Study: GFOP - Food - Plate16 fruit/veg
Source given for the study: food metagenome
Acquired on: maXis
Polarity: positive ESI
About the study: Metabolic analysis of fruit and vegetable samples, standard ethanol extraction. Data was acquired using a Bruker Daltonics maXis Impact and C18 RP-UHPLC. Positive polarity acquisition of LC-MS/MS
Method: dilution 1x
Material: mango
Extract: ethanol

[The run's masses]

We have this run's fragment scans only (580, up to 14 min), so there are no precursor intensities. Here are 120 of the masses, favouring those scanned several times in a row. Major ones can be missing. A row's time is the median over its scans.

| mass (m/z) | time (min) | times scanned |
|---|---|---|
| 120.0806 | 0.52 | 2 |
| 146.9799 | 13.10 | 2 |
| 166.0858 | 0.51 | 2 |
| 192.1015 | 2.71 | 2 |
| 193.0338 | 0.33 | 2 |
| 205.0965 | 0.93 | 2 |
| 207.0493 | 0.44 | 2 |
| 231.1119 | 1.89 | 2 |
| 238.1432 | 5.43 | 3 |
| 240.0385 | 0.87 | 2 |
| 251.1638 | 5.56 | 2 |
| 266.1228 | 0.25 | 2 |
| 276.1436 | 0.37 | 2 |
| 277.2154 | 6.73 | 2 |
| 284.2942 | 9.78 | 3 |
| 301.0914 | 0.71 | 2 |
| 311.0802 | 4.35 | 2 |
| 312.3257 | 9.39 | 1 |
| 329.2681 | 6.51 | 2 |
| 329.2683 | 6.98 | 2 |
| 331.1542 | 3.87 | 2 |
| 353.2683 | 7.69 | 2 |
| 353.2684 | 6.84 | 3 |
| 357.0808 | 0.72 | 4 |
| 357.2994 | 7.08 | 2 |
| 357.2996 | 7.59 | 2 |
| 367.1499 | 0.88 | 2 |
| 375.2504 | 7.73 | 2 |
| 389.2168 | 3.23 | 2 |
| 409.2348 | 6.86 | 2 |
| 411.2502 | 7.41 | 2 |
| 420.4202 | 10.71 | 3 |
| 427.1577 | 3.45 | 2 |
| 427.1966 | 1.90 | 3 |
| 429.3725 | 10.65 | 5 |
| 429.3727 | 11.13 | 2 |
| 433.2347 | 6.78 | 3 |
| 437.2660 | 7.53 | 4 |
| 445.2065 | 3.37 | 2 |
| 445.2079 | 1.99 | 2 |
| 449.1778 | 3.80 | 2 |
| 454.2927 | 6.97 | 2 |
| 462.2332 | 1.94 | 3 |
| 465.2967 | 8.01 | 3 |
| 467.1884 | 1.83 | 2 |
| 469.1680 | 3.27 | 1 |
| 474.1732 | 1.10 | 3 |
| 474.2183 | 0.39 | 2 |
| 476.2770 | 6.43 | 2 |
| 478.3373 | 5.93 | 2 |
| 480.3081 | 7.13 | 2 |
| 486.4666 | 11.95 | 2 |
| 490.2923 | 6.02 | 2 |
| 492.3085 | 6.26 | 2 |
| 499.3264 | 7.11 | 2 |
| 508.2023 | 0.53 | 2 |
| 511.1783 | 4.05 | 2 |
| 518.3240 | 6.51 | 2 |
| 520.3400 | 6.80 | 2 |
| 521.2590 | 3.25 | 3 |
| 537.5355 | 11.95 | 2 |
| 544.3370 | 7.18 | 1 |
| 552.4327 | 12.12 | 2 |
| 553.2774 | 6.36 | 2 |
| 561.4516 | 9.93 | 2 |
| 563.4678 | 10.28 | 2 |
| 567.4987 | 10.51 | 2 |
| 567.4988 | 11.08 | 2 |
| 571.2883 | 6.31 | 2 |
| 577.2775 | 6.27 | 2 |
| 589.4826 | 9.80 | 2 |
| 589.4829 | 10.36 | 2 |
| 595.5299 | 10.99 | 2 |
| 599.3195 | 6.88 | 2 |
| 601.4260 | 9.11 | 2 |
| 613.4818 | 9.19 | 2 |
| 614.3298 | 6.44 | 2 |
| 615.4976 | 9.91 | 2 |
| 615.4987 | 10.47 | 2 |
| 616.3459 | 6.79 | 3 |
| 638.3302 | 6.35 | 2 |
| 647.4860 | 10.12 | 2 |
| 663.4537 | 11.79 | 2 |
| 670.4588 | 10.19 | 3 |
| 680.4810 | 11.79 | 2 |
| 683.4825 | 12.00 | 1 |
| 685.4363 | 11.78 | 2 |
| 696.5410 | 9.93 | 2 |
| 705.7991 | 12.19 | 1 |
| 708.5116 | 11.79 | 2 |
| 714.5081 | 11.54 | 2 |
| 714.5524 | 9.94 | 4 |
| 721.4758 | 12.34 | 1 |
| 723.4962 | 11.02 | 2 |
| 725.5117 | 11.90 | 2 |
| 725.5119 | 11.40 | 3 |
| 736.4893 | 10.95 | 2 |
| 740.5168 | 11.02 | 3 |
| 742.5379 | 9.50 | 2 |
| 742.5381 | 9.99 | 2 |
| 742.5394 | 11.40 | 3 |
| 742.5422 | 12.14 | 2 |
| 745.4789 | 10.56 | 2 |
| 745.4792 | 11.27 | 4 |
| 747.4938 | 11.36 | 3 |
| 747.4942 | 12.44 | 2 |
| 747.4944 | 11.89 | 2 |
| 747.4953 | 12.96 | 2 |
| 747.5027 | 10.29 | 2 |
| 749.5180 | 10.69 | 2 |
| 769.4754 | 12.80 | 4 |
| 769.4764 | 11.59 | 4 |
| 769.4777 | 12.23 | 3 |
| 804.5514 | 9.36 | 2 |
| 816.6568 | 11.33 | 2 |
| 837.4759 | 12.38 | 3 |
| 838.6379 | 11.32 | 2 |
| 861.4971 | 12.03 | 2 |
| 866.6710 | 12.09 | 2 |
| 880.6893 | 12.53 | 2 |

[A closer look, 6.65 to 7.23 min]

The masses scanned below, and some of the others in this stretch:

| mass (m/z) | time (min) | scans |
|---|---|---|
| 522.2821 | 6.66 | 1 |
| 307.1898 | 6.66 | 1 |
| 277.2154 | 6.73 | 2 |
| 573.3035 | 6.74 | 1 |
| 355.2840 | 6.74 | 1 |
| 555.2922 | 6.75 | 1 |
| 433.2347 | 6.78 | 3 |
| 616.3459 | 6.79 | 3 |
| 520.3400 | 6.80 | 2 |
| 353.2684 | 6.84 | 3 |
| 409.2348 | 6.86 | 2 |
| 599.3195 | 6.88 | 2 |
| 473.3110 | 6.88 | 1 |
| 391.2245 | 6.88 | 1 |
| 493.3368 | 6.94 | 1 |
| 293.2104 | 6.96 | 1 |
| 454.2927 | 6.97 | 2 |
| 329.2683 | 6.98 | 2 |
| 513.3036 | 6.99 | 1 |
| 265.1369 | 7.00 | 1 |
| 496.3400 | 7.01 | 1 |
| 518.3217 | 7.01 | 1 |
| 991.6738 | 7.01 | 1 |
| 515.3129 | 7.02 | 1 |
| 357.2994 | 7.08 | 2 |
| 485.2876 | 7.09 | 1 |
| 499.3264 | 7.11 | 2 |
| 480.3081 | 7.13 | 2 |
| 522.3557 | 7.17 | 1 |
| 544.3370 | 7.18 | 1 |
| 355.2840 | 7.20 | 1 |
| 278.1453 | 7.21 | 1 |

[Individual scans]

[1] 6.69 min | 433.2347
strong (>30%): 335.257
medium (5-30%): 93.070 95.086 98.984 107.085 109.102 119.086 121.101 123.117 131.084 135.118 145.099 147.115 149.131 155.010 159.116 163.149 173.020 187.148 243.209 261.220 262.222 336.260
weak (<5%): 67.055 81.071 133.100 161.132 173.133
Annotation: Likely formula C21H37O7P ([M+H]+, ion C21H38O7P+). Confidence 0.89. Likely class: Glycerophospholipids.
Peak formulas, by exact mass:
  93.070 C7H9+
  95.086 C7H11+
  98.984 H4O4P+
  107.085 C8H11+
  109.102 C8H13+
  119.086 C9H11+
  121.101 C9H13+
  123.117 C9H15+
  133.100 C10H13+
  135.118 C10H15+
  149.131 C11H17+
  155.010 C3H8O5P+
  159.116 C12H15+
  161.132 C12H17+
  173.020 C3H10O6P+
  187.148 C14H19+
  261.220 C18H29O+
  335.257 C21H35O3+ (H3PO4 lost)

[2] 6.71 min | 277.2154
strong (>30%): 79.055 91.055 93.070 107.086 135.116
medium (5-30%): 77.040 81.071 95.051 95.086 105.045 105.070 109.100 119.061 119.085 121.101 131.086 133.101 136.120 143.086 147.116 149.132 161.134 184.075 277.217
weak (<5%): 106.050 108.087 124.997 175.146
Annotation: Composition C18H29O2+; not identified further. Possibly formed in the source. Confidence 1.00.
Peak formulas, by exact mass:
  79.055 C6H7+
  91.055 C7H7+
  93.070 C7H9+
  95.086 C7H11+
  105.070 C8H9+
  107.086 C8H11+
  109.100 C8H13+
  119.085 C9H11+
  121.101 C9H13+
  131.086 C10H11+
  133.101 C10H13+
  135.116 C10H15+
  143.086 C11H11+
  147.116 C11H15+
  149.132 C11H17+
  277.217 precursor

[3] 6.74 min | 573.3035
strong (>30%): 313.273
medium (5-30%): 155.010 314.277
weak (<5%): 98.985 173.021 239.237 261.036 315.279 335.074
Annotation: Likely the lipid LPI 16:0 (C25H49O12P, [M+H]+). Confidence 0.90.
Peak formulas, by exact mass:
  98.985 H4O4P+
  155.010 C3H8O5P+
  313.273 C19H37O3+

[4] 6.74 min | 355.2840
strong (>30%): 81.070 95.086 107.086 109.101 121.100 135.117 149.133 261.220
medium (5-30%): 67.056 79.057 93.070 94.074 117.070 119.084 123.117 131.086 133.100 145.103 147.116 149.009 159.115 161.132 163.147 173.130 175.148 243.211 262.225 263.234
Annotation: Composition C21H39O4+; not identified further. Confidence 0.99.
Peak formulas, by exact mass:
  81.070 C6H9+
  93.070 C7H9+
  107.086 C8H11+
  109.101 C8H13+
  117.070 C9H9+
  123.117 C9H15+
  131.086 C10H11+
  133.100 C10H13+
  135.117 C10H15+
  147.116 C11H15+
  149.133 C11H17+
  161.132 C12H17+
  175.148 C13H19+
  243.211 C18H27+

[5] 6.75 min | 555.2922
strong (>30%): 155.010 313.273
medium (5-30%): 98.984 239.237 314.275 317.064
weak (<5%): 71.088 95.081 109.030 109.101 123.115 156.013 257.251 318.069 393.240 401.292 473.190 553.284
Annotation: Comes out with scan 3, and together they fit one molecule, C25H49O12P, as [M+H]+ there and [M+H-H2O]+ here. Likely the lipid LPI 16:0 (C25H49O12P, [M+H-H2O]+). Confidence 0.81.
Peak formulas, by exact mass:
  98.984 H4O4P+
  109.101 C8H13+
  155.010 C3H8O5P+
  239.237 C16H31O+
  313.273 C19H37O3+
  317.064 C9H18O10P+

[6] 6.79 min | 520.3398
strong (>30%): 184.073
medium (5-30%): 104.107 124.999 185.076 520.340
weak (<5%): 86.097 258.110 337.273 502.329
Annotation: lysophosphatidylcholine; LPC 18:2; C26H50NO7P; [M+H]+.
Peak formulas, by exact mass:
  104.107 C5H14NO+
  124.999 C2H6O4P+
  184.073 C5H15NO4P+
  502.329 C26H49NO6P+ (H2O lost)
  520.340 precursor

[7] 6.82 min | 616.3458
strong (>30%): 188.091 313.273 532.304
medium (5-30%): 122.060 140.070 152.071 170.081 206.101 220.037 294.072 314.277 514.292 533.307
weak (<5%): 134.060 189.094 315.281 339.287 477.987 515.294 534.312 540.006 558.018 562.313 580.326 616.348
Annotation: Likely formula C27H54NO12P ([M+H]+, ion C27H55NO12P+). Confidence 0.92.
Peak formulas, by exact mass:
  122.060 C7H8NO+
  140.070 C7H10NO2+
  152.071 C8H10NO2+
  170.081 C8H12NO3+
  188.091 C8H14NO4+
  206.101 C8H16NO5+
  220.037 C7H11NO5P+
  294.072 C10H17NO7P+
  313.273 C19H37O3+
  514.292 C26H45NO7P+
  532.304 C26H47NO8P+
  562.313 C27H49NO9P+ (3 H2O lost)
  580.326 C27H51NO10P+ (2 H2O lost)
  616.348 precursor
Chance of each structure for C27H54NO12P [M+H]+:
  CCCCCCCCCCCCCCCC(=O)OCC(O)COP(=O)(O)OCCNCC1(O)OCC(O)C(O)C1O 0.41
  CCCCCCCCCCCCCCCC(=O)OC(CO)COP(=O)(O)OCCNCC1(O)OCC(O)C(O)C1O 0.13
  other 0.46

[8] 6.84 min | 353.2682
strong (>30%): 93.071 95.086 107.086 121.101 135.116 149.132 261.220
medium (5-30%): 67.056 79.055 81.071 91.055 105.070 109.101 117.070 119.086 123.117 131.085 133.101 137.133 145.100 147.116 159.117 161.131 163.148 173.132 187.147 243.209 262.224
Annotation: Likely formula C21H36O4 ([M+H]+, ion C21H37O4+). Confidence 0.98.
Peak formulas, by exact mass:
  81.071 C6H9+
  91.055 C7H7+
  93.071 C7H9+
  95.086 C7H11+
  105.070 C8H9+
  107.086 C8H11+
  109.101 C8H13+
  117.070 C9H9+
  119.086 C9H11+
  121.101 C9H13+
  123.117 C9H15+
  131.085 C10H11+
  133.101 C10H13+
  135.116 C10H15+
  137.133 C10H17+
  145.100 C11H13+
  147.116 C11H15+
  149.132 C11H17+
  159.117 C12H15+
  163.148 C12H19+
  173.132 C13H17+
  187.147 C14H19+
  243.209 C18H27+
  261.220 C18H29O+ (C3H8O3 lost)

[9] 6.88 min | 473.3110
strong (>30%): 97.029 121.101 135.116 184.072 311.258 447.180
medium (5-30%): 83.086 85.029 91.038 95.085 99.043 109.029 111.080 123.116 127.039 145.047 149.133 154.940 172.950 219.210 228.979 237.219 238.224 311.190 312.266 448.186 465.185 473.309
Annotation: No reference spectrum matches. Formula: undetermined. Mass differences fit C6H10O5 to 311.258. By mass alone: 123.116 C9H15+, 121.101 C9H13+, 95.085 C7H11+, 91.038 C3H7O3+, 85.029 C4H5O2+.

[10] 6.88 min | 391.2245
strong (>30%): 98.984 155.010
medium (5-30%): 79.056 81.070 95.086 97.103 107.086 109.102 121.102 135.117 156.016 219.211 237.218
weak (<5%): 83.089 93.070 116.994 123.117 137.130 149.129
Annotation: Appears at about the same time as scan 8, and together they fit one molecule, C21H36O4, as [M+H]+ there and [M+K]+ here. Lipid MG 18:3 (C21H36O4, [M+K]+); chains and positions are not fixed. This ion alone may not settle the call. Confidence 0.91.
Peak formulas, by exact mass:
  81.070 C6H9+
  95.086 C7H11+
  98.984 C2H4KO2+
  121.102 C9H13+
  123.117 C9H15+
  135.117 C10H15+
  155.010 C5H8KO3+
  219.211 C16H27+

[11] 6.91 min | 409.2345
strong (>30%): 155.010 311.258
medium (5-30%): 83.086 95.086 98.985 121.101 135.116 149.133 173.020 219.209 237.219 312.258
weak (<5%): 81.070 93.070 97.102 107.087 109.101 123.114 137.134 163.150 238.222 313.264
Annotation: Tentatively the lipid LPA 16:1 (C19H37O7P, [M+H]+). Confidence 0.56.
Peak formulas, by exact mass:
  83.086 C6H11+
  95.086 C7H11+
  98.985 H4O4P+
  121.101 C9H13+
  149.133 C11H17+
  155.010 C3H8O5P+
  173.020 C3H10O6P+
  219.209 C16H27+
  311.258 C19H35O3+ (H3PO4 lost)

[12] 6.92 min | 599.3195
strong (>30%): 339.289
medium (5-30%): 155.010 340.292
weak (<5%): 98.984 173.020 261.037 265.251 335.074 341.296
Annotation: Likely formula C27H51O12P ([M+H]+, ion C27H52O12P+). Confidence 0.99. Likely class: Glycerophospholipids.
Peak formulas, by exact mass:
  155.010 C3H8O5P+
  339.289 C21H39O3+

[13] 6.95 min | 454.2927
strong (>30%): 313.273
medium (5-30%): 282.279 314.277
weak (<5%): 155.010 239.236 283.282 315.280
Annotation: lysophosphatidylethanolamine; LPE 16:0; C21H44NO7P; [M+H]+. Branching and the place of the chain on the backbone are not determined.
Peak formulas, by exact mass:
  282.279 C18H36NO+
  313.273 C19H37O3+

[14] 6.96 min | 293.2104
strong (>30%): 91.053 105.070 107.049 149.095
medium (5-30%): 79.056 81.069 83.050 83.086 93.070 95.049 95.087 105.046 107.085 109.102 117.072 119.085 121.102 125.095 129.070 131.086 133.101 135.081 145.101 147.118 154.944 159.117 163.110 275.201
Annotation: Likely formula C18H28O3 ([M+H]+, ion C18H29O3+). Confidence 0.74.
Peak formulas, by exact mass:
  81.069 C6H9+
  83.050 C5H7O+
  83.086 C6H11+
  91.053 C7H7+
  93.070 C7H9+
  95.049 C6H7O+
  105.070 C8H9+
  107.049 C7H7O+
  107.085 C8H11+
  119.085 C9H11+
  121.102 C9H13+
  125.095 C8H13O+
  129.070 C10H9+
  131.086 C10H11+
  133.101 C10H13+
  135.081 C9H11O+
  145.101 C11H13+
  149.095 C10H13O+
  159.117 C12H15+
  275.201 C18H27O2+ (H2O lost)

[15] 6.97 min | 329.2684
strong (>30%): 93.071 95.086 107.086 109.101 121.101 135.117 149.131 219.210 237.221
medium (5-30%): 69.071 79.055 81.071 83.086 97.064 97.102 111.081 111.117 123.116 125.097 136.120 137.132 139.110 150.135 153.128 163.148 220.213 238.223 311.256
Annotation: Likely formula C19H36O4 ([M+H]+, ion C19H37O4+). Confidence 0.99.
Peak formulas, by exact mass:
  79.055 C6H7+
  81.071 C6H9+
  83.086 C6H11+
  93.071 C7H9+
  95.086 C7H11+
  97.064 C6H9O+
  97.102 C7H13+
  107.086 C8H11+
  109.101 C8H13+
  111.081 C7H11O+
  111.117 C8H15+
  121.101 C9H13+
  123.116 C9H15+
  135.117 C10H15+
  137.132 C10H17+
  149.131 C11H17+
  153.128 C10H17O+
  163.148 C12H19+
  219.210 C16H27+
  237.221 C16H29O+ (C3H8O3 lost)
  311.256 C19H35O3+ (H2O lost)

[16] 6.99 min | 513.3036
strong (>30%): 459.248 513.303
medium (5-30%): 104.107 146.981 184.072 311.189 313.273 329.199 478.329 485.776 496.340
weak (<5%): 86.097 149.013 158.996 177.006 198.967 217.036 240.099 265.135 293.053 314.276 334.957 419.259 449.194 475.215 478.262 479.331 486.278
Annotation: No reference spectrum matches. Formula: undetermined. By mass alone: 104.107 C5H14NO+, 86.097 C5H12N+. Commonly read as 104.107 (choline), though other structures fit.

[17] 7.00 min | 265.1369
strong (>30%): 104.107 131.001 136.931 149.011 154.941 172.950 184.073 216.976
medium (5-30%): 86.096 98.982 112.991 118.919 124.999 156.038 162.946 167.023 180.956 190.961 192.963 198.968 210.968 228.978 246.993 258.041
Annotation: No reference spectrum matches. Formula: undetermined. By mass alone: 104.107 C5H14NO+, 86.096 C5H12N+. Commonly read as 104.107 (choline), though other structures fit.

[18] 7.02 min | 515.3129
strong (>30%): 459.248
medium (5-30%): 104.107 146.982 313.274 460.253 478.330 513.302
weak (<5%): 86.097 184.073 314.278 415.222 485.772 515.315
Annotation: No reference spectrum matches. Formula: undetermined. Mass differences fit C4H8 to 459.248. By mass alone: 104.107 C5H14NO+. Commonly read as 104.107 (choline), though other structures fit.

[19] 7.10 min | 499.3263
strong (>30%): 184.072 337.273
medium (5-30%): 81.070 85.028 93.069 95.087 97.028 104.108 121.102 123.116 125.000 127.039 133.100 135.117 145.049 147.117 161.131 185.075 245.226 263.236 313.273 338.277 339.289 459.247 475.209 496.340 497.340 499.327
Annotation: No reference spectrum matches. Formula: undetermined. Mass differences fit C6H10O5 to 337.273. By mass alone: 147.117 C11H15+, 135.117 C10H15+, 127.039 C6H7O3+, 123.116 C9H15+, 121.102 C9H13+, 104.108 C5H14NO+, 97.028 C5H5O2+, 85.028 C4H5O2+, 81.070 C6H9+. Commonly read as 104.108 (choline), though other structures fit.

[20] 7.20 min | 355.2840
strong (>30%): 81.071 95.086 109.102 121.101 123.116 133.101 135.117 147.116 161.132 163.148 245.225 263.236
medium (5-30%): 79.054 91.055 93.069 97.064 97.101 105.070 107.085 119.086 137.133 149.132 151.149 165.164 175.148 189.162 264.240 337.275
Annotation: Likely formula C21H38O4 ([M+H]+, ion C21H39O4+). Confidence 0.95.
Peak formulas, by exact mass:
  79.054 C6H7+
  93.069 C7H9+
  95.086 C7H11+
  97.064 C6H9O+
  97.101 C7H13+
  105.070 C8H9+
  107.085 C8H11+
  109.102 C8H13+
  119.086 C9H11+
  121.101 C9H13+
  123.116 C9H15+
  133.101 C10H13+
  135.117 C10H15+
  137.133 C10H17+
  147.116 C11H15+
  149.132 C11H17+
  151.149 C11H19+
  161.132 C12H17+
  163.148 C12H19+
  165.164 C12H21+
  175.148 C13H19+
  245.225 C18H29+
  263.236 C18H31O+ (C3H8O3 lost)
  337.275 C21H37O3+ (H2O lost)

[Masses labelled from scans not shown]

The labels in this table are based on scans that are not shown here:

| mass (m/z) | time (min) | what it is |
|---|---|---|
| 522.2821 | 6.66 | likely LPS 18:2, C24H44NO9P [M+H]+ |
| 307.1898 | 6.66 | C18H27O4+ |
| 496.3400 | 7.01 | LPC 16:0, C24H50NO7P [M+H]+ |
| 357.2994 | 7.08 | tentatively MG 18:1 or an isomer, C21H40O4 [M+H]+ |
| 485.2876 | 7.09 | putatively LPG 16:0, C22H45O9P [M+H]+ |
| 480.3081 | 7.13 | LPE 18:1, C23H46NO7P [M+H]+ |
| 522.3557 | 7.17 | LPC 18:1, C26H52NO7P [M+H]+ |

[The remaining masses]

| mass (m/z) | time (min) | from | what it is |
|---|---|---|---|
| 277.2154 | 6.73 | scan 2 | C18H29O2+ |
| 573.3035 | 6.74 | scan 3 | likely LPI 16:0, C25H49O12P [M+H]+ |
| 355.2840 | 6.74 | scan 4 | C21H39O4+ |
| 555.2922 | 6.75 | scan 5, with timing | probably [M+H-H2O]+ of the molecule that gives 573.3035 (likely LPI 16:0) |
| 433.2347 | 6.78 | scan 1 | probably C21H37O7P [M+H]+ |
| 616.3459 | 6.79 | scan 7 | probably C27H54NO12P [M+H]+ |
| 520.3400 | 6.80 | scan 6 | LPC 18:2, C26H50NO7P [M+H]+ |
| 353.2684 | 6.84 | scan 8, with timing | probably [M+H]+ of the molecule that gives 391.2245 (likely MG 18:3) |
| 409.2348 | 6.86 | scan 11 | tentatively LPA 16:1, C19H37O7P [M+H]+ |
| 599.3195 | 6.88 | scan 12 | probably C27H51O12P [M+H]+ |
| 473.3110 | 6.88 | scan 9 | not assigned |
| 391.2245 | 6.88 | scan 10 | likely MG 18:3, C21H36O4 [M+K]+ |
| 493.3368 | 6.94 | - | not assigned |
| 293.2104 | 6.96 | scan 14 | probably C18H28O3 [M+H]+ |
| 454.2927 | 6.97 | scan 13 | LPE 16:0, C21H44NO7P [M+H]+ |
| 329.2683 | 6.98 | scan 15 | probably C19H36O4 [M+H]+ |
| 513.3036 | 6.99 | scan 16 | not assigned |
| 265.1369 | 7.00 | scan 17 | not assigned |
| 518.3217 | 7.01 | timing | probably [M+Na]+ of the molecule that gives 496.3400 (LPC 16:0) |
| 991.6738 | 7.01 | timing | probably [2M+H]+ of the molecule that gives 496.3400 (LPC 16:0) |
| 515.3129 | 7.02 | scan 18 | not assigned |
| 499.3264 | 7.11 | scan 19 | not assigned |
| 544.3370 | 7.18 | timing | probably [M+Na]+ of the molecule that gives 522.3557 (LPC 18:1) |
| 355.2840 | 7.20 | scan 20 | probably C21H38O4 [M+H]+ |
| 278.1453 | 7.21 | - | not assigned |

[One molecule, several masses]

- At 6.74 min, 2 masses probably come from one molecule, likely LPI 16:0 (C25H49O12P): 573.3035 [M+H]+ and 555.2922 [M+H-H2O]+.
- At 6.88 min, 2 masses probably come from one molecule, likely MG 18:3 (C21H36O4): 391.2245 [M+K]+ and 353.2684 [M+H]+.
- At 7.01 min, 3 masses probably come from one molecule, LPC 16:0 (C24H50NO7P): 496.3400 [M+H]+, 518.3217 [M+Na]+ and 991.6738 [2M+H]+.
- At 7.17 min, 2 masses probably come from one molecule, LPC 18:1 (C26H52NO7P): 522.3557 [M+H]+ and 544.3370 [M+Na]+.